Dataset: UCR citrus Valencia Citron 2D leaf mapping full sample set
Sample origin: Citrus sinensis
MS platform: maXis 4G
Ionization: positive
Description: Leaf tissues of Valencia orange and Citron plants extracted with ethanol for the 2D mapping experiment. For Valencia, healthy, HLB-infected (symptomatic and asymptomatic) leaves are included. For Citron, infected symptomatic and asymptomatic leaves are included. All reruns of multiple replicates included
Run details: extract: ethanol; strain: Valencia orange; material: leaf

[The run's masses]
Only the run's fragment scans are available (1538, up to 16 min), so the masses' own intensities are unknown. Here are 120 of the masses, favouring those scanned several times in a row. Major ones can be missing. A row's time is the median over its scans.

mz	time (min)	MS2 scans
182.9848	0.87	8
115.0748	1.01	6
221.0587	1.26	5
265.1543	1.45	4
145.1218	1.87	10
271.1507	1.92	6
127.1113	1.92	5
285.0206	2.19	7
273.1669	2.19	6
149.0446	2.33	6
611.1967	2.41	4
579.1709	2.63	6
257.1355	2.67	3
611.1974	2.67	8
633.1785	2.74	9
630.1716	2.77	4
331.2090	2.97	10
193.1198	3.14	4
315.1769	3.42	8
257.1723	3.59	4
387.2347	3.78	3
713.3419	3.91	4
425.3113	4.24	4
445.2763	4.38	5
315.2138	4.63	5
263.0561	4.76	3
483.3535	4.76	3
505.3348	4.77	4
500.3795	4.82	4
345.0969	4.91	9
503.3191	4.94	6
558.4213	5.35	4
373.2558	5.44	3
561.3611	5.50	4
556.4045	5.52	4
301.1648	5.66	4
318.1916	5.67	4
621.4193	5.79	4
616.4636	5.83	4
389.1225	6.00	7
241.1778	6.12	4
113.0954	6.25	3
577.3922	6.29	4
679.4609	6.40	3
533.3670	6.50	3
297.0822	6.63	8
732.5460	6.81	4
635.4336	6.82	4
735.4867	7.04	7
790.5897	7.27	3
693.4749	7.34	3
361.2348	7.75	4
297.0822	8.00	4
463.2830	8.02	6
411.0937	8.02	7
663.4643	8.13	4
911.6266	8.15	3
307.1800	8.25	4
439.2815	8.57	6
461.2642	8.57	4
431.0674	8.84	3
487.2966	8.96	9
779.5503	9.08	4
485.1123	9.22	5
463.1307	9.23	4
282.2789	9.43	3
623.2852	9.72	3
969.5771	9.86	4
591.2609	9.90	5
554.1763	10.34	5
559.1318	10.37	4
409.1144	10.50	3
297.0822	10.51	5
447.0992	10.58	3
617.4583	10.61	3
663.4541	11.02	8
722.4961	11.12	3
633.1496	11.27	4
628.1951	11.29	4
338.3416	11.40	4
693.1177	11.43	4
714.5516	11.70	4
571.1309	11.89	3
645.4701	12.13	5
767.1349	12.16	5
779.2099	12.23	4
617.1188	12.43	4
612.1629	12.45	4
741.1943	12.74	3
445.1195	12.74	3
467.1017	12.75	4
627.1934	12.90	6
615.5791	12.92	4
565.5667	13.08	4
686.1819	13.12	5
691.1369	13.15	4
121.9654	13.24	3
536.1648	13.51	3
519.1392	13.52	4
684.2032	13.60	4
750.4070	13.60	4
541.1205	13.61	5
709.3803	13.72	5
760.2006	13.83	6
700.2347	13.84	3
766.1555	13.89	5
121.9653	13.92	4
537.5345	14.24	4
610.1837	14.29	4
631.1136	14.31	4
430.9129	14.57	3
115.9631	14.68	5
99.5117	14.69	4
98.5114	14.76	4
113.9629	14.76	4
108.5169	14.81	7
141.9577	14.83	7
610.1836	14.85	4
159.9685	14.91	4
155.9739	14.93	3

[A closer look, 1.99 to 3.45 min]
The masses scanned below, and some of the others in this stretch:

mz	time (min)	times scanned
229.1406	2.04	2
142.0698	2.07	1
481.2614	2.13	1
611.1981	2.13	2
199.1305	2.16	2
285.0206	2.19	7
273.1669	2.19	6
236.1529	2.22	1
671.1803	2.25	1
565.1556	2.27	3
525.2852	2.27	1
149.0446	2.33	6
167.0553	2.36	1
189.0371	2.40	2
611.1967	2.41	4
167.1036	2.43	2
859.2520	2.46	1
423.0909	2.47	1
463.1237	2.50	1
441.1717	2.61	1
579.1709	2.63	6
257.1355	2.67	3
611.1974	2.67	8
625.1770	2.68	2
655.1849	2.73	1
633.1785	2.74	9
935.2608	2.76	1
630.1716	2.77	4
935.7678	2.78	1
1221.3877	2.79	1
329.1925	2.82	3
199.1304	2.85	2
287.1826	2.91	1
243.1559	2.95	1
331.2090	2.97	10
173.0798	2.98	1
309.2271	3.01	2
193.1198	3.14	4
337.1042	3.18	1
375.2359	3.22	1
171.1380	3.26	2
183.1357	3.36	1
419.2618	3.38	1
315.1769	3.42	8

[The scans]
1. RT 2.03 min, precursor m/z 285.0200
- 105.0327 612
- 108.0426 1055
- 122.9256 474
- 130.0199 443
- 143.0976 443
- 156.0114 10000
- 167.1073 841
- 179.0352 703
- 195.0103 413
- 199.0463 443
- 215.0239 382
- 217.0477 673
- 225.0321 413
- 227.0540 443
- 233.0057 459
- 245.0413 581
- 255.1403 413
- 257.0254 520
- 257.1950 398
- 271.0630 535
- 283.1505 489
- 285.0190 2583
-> [M+H]+ of C10H9ClN4O2S; best candidate, uncertain: Sulfaclozine, Nc1ccc(S(=O)(=O)Nc2cncc(Cl)n2)cc1. Likely class: Benzene and substituted derivatives.
Fragment ions:
- m/z 285.0190 C10H10ClN4O2S+ (precursor)
- m/z 257.0254 C9H10ClN4OS+
- m/z 156.0114 C6H6NO2S+
- m/z 105.0327 C7H5O+
Chance of each structure for C10H9ClN4O2S [M+H]+:
- 0.58 Sulfaclozine, Nc1ccc(S(=O)(=O)Nc2cncc(Cl)n2)cc1
- 0.37 Sulfachloropyridazine, Nc1ccc(S(=O)(=O)Nc2ccc(Cl)nn2)cc1
- 0.05 not listed

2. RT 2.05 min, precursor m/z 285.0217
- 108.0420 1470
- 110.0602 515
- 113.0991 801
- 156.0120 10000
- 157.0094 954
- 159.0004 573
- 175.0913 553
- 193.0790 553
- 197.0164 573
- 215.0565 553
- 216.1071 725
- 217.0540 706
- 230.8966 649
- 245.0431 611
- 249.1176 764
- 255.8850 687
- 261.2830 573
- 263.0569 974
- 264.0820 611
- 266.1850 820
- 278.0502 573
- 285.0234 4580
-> [M+H]+ of C10H9ClN4O2S; best candidate, uncertain: Sulfaclozine, Nc1ccc(S(=O)(=O)Nc2cncc(Cl)n2)cc1. Likely class: Benzene and substituted derivatives.
Fragment ions:
- m/z 217.0540 C10H9N4S+
- m/z 215.0565 C10H7N4O2+
- m/z 156.0120 C6H6NO2S+
- m/z 110.0602 C6H8NO+
Chance of each structure for C10H9ClN4O2S [M+H]+:
- 0.58 Sulfaclozine, Nc1ccc(S(=O)(=O)Nc2cncc(Cl)n2)cc1
- 0.30 Sulfachloropyridazine, Nc1ccc(S(=O)(=O)Nc2ccc(Cl)nn2)cc1
- 0.12 not listed

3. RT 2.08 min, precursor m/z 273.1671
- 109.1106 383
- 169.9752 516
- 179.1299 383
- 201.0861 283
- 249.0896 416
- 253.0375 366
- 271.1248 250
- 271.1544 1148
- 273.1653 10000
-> Tentative composition C12H26NaO5+. Another ion of the same compound would help confirm this.

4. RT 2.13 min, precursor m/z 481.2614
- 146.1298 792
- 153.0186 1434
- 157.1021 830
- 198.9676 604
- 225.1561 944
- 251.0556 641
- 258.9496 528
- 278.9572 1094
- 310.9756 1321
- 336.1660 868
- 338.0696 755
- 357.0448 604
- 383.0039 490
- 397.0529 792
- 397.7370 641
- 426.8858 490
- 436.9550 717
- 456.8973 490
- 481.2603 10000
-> Tentative composition C20H42NaO11+. Another ion of the same compound would help confirm this.

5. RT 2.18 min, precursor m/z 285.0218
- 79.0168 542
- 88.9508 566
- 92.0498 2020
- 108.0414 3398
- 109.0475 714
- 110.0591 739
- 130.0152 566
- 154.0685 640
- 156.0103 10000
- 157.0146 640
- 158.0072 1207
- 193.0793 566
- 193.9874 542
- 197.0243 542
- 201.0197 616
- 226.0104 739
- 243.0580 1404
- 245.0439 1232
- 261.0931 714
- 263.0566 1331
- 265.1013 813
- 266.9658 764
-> [M+H]+ of C10H9ClN4O2S; best candidate, uncertain: Sulfachloropyridazine, Nc1ccc(S(=O)(=O)Nc2ccc(Cl)nn2)cc1. Likely class: Benzene and substituted derivatives. A better scan would help confirm this.
Fragment ions:
- m/z 156.0103 C6H6NO2S+
- m/z 130.0152 C4H5ClN3+
- m/z 110.0591 C6H8NO+
- m/z 92.0498 C6H6N+
- m/z 79.0168 C5H3O+
Chance of each structure for C10H9ClN4O2S [M+H]+:
- 0.54 Sulfachloropyridazine, Nc1ccc(S(=O)(=O)Nc2ccc(Cl)nn2)cc1
- 0.32 Sulfaclozine, Nc1ccc(S(=O)(=O)Nc2cncc(Cl)n2)cc1
- 0.14 not listed

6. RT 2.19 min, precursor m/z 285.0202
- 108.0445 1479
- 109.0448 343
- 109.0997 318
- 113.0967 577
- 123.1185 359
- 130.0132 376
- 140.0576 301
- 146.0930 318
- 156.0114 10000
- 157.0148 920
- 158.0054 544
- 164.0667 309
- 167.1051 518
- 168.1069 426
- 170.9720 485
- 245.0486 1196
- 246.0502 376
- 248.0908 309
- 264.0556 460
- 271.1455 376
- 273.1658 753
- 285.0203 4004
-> [M+H]+ of C10H9ClN4O2S; best candidate, uncertain: Sulfachloropyridazine, Nc1ccc(S(=O)(=O)Nc2ccc(Cl)nn2)cc1. Likely class: Benzene and substituted derivatives.
Fragment ions:
- m/z 285.0203 C10H10ClN4O2S+ (precursor)
- m/z 156.0114 C6H6NO2S+
- m/z 108.0445 C6H6NO+
Chance of each structure for C10H9ClN4O2S [M+H]+:
- 0.58 Sulfachloropyridazine, Nc1ccc(S(=O)(=O)Nc2ccc(Cl)nn2)cc1
- 0.35 Sulfaclozine, Nc1ccc(S(=O)(=O)Nc2cncc(Cl)n2)cc1
- 0.03 sulfachlorpyrazine, Nc1ccc(S(=O)(=O)Nc2cnc(Cl)cn2)cc1
- 0.04 not listed

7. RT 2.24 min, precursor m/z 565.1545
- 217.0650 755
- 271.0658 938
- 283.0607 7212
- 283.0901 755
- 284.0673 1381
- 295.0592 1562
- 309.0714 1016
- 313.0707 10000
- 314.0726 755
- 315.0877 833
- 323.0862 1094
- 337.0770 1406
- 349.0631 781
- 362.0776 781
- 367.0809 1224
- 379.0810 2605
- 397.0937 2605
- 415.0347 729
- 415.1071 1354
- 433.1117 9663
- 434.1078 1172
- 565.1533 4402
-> C26H29O14+; most likely C26H28O14 as [M+H]+. No structure assigned.
Fragment ions:
- m/z 565.1533 C26H29O14+ (precursor)
- m/z 433.1117 C21H21O10+
- m/z 415.1071 C14H23O14+
- m/z 367.0809 C20H15O7+
- m/z 349.0631 C9H17O14+
- m/z 337.0770 C12H17O11+
- m/z 315.0877 C17H15O6+
- m/z 313.0707 C17H13O6+
- m/z 295.0592 C17H11O5+
- m/z 283.0607 C16H11O5+
- m/z 271.0658 C8H15O10+
- m/z 217.0650 C16H9O+
Chance of each structure for C26H28O14 [M+H]+:
- 0.10 Isovitexin 2''-O-arabinoside, O=c1cc(-c2ccc(O)cc2)oc2cc(O)c(C3OC(CO)C(O)C(O)C3OC3OCC(O)C(O)C3O)c(O)c12
- 0.06 O=c1cc(-c2ccc(O)cc2)oc2c(C3OC(CO)C(O)C(O)C3OC3OCC(O)C(O)C3O)c(O)cc(O)c12
- 0.04 O=c1cc(-c2ccc(O)cc2)oc2c(C3OC(CO)C(O)C(O)C3OC3OC(CO)C(O)C3O)c(O)cc(O)c12
- 0.80 not listed

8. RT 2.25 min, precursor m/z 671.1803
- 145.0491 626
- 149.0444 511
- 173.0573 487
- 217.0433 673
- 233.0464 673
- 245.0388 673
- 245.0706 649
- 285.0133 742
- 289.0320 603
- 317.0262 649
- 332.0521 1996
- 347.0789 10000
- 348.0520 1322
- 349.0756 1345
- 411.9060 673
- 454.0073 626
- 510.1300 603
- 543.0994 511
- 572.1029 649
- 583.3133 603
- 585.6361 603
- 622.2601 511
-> C29H35O18+; most likely C29H34O18 as [M+H]+. No structure assigned.
Fragment ions:
- m/z 543.0994 C22H23O16+
- m/z 349.0756 C13H17O11+
- m/z 347.0789 C10H19O13+
- m/z 317.0262 C15H9O8+
- m/z 289.0320 C14H9O7+
- m/z 149.0444 C5H9O5+
- m/z 145.0491 C6H9O4+

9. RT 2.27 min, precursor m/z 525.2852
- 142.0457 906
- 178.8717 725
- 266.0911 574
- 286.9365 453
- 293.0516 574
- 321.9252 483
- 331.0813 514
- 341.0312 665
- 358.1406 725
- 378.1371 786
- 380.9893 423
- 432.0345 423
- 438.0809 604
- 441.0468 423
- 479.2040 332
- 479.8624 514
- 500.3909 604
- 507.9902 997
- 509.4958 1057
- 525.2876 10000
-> Tentative composition C22H46NaO12+. Another ion of the same compound would help confirm this.

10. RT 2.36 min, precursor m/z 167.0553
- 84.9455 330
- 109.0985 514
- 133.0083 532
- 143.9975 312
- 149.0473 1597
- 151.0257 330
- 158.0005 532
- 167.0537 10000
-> Tentative composition C5H11O6+. A better scan would help confirm this.

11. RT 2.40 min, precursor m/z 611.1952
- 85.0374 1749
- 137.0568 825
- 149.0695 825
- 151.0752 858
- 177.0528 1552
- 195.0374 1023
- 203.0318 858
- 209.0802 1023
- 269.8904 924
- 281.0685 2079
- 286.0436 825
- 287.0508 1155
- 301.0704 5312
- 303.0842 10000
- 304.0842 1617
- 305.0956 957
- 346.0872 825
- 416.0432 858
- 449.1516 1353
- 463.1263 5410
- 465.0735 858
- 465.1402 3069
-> Tentatively Hesperidin, COc1ccc(C2CC(=O)c3c(O)cc(OC4OC(COC5OC(C)C(O)C(O)C5O)C(O)C(O)C4O)cc3O2)cc1O or a related isomer (C28H34O15, [M+H]+).
Fragment ions:
- m/z 465.1402 C22H25O11+
- m/z 305.0956 C23H13O+
- m/z 303.0842 C16H15O6+
- m/z 301.0704 C16H13O6+
- m/z 209.0802 C11H13O4+
- m/z 203.0318 C11H7O4+
- m/z 177.0528 C10H9O3+
- m/z 151.0752 C9H11O2+

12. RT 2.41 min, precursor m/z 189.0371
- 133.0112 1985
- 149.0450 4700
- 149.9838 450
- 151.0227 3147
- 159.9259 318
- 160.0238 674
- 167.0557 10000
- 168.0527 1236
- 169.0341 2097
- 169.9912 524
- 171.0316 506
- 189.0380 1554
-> Likely siloxane background ion.

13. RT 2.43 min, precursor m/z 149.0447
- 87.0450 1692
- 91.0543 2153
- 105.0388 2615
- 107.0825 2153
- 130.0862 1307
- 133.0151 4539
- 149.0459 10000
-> Tentative composition C6H13S2+. A better scan would help confirm this.

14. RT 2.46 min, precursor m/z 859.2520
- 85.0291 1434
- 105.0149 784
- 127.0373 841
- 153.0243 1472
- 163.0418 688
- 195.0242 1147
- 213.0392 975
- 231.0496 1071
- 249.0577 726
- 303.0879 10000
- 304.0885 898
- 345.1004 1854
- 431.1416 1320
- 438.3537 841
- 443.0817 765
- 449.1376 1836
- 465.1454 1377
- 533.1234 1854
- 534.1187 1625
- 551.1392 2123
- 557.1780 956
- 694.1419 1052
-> Tentative composition C37H47O23+.
Fragment ions:
- m/z 533.1234 C25H25O13+
- m/z 449.1376 C29H21O5+
- m/z 345.1004 C11H21O12+
- m/z 303.0879 C16H15O6+
- m/z 249.0577 C9H13O8+
- m/z 231.0496 C9H11O7+
- m/z 213.0392 C9H9O6+
- m/z 127.0373 C6H7O3+
- m/z 85.0291 C4H5O2+

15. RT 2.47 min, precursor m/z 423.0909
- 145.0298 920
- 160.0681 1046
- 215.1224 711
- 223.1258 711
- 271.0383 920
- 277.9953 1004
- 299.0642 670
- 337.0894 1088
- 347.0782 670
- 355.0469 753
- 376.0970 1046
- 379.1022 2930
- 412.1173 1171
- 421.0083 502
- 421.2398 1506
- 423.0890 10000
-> Tentative composition C17H20NaO11+. A better scan would help confirm this.

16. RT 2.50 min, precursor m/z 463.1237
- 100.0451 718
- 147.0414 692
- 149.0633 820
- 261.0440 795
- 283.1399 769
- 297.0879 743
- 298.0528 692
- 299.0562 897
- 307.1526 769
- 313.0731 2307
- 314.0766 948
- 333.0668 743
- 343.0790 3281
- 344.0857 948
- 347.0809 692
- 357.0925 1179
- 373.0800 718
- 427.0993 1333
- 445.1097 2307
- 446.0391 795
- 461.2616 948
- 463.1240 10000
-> Composition C22H23O11+; not identified further.

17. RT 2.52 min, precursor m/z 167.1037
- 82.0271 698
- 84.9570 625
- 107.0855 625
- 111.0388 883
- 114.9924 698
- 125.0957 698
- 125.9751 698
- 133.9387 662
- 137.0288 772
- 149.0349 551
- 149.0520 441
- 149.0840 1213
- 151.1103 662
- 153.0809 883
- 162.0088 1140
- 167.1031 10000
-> Tentative composition C6H11N6+. A better scan would help confirm this.

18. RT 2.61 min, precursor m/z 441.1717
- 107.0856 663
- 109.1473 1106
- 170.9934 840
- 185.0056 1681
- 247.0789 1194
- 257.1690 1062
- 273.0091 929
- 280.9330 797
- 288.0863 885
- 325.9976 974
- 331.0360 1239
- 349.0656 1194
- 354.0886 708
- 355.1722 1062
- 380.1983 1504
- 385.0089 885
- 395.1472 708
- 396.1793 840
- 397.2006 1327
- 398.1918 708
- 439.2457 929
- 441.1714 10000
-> Tentative composition C19H30NaO10+. A better scan would help confirm this.

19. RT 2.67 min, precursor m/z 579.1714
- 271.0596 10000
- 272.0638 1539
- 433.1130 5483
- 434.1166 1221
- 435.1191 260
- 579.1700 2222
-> Tentatively Isorhoifolin, CC1OC(OCC2OC(Oc3cc(O)c4c(=O)cc(-c5ccc(O)cc5)oc4c3)C(O)C(O)C2O)C(O)C(O)C1O or a related isomer (C27H30O14, [M+H]+).
Fragment ions:
- m/z 579.1700 C27H31O14+ (precursor)
- m/z 433.1130 C21H21O10+
- m/z 271.0596 C15H11O5+

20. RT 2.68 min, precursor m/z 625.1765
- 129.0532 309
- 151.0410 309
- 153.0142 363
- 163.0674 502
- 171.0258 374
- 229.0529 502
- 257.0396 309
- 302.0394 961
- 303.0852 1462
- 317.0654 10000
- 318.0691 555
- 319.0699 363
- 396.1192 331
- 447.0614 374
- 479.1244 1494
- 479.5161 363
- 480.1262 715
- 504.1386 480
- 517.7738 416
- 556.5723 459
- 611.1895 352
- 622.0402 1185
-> Composition C28H33O16+; not identified further. A better scan would help confirm this.
Fragment ions:
- m/z 317.0654 C16H13O7+
- m/z 303.0852 C16H15O6+
- m/z 229.0529 C6H13O9+

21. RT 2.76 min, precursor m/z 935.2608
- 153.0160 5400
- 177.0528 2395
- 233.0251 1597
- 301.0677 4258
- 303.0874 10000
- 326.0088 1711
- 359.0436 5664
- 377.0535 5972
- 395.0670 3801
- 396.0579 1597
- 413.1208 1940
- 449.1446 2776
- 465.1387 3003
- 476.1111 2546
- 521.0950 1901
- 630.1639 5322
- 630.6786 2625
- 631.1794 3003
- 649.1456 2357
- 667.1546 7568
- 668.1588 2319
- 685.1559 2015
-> C39H51O26+; most likely C39H50O26 as [M+H]+. No structure assigned.
Fragment ions:
- m/z 685.1559 C29H33O19+
- m/z 667.1546 C22H35O23+
- m/z 649.1456 C22H33O22+
- m/z 465.1387 C22H25O11+
- m/z 449.1446 C22H25O10+
- m/z 413.1208 C22H21O8+
- m/z 377.0535 C10H17O15+
- m/z 359.0436 C10H15O14+
- m/z 303.0874 C16H15O6+
- m/z 301.0677 C16H13O6+
- m/z 177.0528 C10H9O3+

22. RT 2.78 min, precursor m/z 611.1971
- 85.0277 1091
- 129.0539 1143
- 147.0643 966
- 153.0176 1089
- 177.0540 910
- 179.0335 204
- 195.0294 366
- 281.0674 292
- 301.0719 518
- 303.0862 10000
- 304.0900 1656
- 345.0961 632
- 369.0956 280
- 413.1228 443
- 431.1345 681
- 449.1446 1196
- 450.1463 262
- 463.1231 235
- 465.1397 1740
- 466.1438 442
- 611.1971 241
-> Hesperidin, C28H34O15, [M+H]+, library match (level 2). SMILES COc1ccc(C2CC(=O)c3c(O)cc(OC4OC(COC5OC(C)C(O)C(O)C5O)C(O)C(O)C4O)cc3O2)cc1O Could also be 7-[(2-O-alpha-L-Rhamnopyranosyl-beta-D-glucopyranosyl)oxy]-4',5-dihydroxy-3'-methoxyflavanone (COc1cc(C2CC(=O)c3c(O)cc(OC4OC(CO)C(O)C(O)C4OC4OC(C)C(O)C(O)C4O)cc3O2)ccc1O). Class: Phenylpropanoids and polyketides > Flavonoids.
Fragment ions:
- m/z 611.1971 C28H35O15+ (precursor)
- m/z 465.1397 C22H25O11+
- m/z 449.1446 C22H25O10+
- m/z 431.1345 C22H23O9+
- m/z 413.1228 C22H21O8+
- m/z 369.0956 C20H17O7+
- m/z 345.0961 C18H17O7+
- m/z 303.0862 C16H15O6+
- m/z 195.0294 C9H7O5+
- m/z 179.0335 C9H7O4+
- m/z 177.0540 C10H9O3+
- m/z 153.0176 C7H5O4+
- m/z 147.0643 C6H11O4+
- m/z 129.0539 C6H9O3+
- m/z 85.0277 C4H5O2+

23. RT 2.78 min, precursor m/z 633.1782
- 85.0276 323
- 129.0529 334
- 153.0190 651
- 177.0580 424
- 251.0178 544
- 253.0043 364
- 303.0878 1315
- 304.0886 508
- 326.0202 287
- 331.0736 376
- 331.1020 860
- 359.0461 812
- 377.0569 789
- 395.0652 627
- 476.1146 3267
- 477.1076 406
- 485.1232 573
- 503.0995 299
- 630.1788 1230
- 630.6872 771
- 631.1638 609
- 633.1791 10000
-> Elutes with scan 22, and together they fit one molecule, C28H34O15, as [M+H]+ there and [M+Na]+ here. That would make the ion C28H34NaO15+.
Fragment ions:
- m/z 633.1791 C28H34NaO15+ (precursor)
- m/z 377.0569 C10H17O15+
- m/z 359.0461 C10H15O14+
- m/z 331.1020 C14H19O9+
- m/z 303.0878 C16H15O6+
- m/z 251.0178 C11H7O7+
- m/z 153.0190 C7H5O4+
- m/z 85.0276 C4H5O2+

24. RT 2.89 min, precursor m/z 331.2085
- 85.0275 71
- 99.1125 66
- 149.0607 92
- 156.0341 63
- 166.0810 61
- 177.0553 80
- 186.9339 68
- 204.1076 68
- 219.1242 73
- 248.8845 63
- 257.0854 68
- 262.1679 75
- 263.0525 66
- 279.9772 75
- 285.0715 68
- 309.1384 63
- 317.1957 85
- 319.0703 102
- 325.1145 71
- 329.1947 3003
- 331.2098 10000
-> Composition C15H32NaO6+; not identified further. Another ion of the same compound would help confirm this.

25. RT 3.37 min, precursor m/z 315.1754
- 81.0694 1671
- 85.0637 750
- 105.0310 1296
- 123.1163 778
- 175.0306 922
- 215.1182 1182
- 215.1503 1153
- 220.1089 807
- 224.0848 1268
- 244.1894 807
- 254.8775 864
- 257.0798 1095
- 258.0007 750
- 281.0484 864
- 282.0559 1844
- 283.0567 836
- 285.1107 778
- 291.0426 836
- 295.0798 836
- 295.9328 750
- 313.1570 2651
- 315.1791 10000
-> Unknown.

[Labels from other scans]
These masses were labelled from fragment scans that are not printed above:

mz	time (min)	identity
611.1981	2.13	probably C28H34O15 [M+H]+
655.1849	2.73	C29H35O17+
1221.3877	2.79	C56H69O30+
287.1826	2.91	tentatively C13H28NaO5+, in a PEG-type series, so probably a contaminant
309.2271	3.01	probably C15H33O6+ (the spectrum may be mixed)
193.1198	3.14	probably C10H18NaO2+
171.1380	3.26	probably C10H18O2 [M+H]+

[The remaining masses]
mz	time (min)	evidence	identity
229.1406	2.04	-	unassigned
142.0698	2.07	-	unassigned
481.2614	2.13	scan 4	tentatively C20H42NaO11+
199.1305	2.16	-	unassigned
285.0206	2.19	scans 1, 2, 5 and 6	tentatively Sulfaclozine, C10H9ClN4O2S [M+H]+, often an added standard
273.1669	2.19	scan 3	tentatively C12H26NaO5+
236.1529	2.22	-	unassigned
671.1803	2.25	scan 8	probably C29H34O18 [M+H]+
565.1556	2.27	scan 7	probably C26H28O14 [M+H]+
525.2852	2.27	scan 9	tentatively C22H46NaO12+
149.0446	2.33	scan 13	tentatively C6H13S2+
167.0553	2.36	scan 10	tentatively C5H11O6+
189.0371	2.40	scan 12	probably a siloxane background ion
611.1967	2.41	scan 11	tentatively Hesperidin or an isomer, C28H34O15 [M+H]+
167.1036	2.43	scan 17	tentatively C6H11N6+
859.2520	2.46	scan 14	tentatively C37H47O23+
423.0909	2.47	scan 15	tentatively C17H20NaO11+
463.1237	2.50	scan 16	probably C22H23O11+
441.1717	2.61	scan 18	tentatively C19H30NaO10+
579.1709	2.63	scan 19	tentatively Isorhoifolin or an isomer, C27H30O14 [M+H]+
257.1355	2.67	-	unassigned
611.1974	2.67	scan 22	putatively Hesperidin or an isomer, C28H34O15 [M+H]+
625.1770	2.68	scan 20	probably C28H33O16+
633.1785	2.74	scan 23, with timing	probably [M+Na]+ of the molecule that gives 611.1974 (putatively Hesperidin or an isomer)
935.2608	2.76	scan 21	probably C39H50O26 [M+H]+
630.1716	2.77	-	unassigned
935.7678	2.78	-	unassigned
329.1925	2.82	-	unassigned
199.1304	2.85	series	likely a PEG-type polymer or detergent, in a series with steps of C2H4O
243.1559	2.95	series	likely a PEG-type polymer or detergent, in a series with steps of C2H4O
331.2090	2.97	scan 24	probably C15H32NaO6+, in a PEG-type series, so probably a contaminant
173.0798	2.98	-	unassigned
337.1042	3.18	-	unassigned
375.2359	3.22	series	likely a PEG-type polymer or detergent, in a series with steps of C2H4O
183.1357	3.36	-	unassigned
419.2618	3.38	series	likely a PEG-type polymer or detergent, in a series with steps of C2H4O
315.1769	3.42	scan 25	unassigned

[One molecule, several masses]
- At 2.67 min, 2 masses probably come from one molecule, putatively Hesperidin or an isomer (C28H34O15): 611.1974 [M+H]+ and 633.1785 [M+Na]+.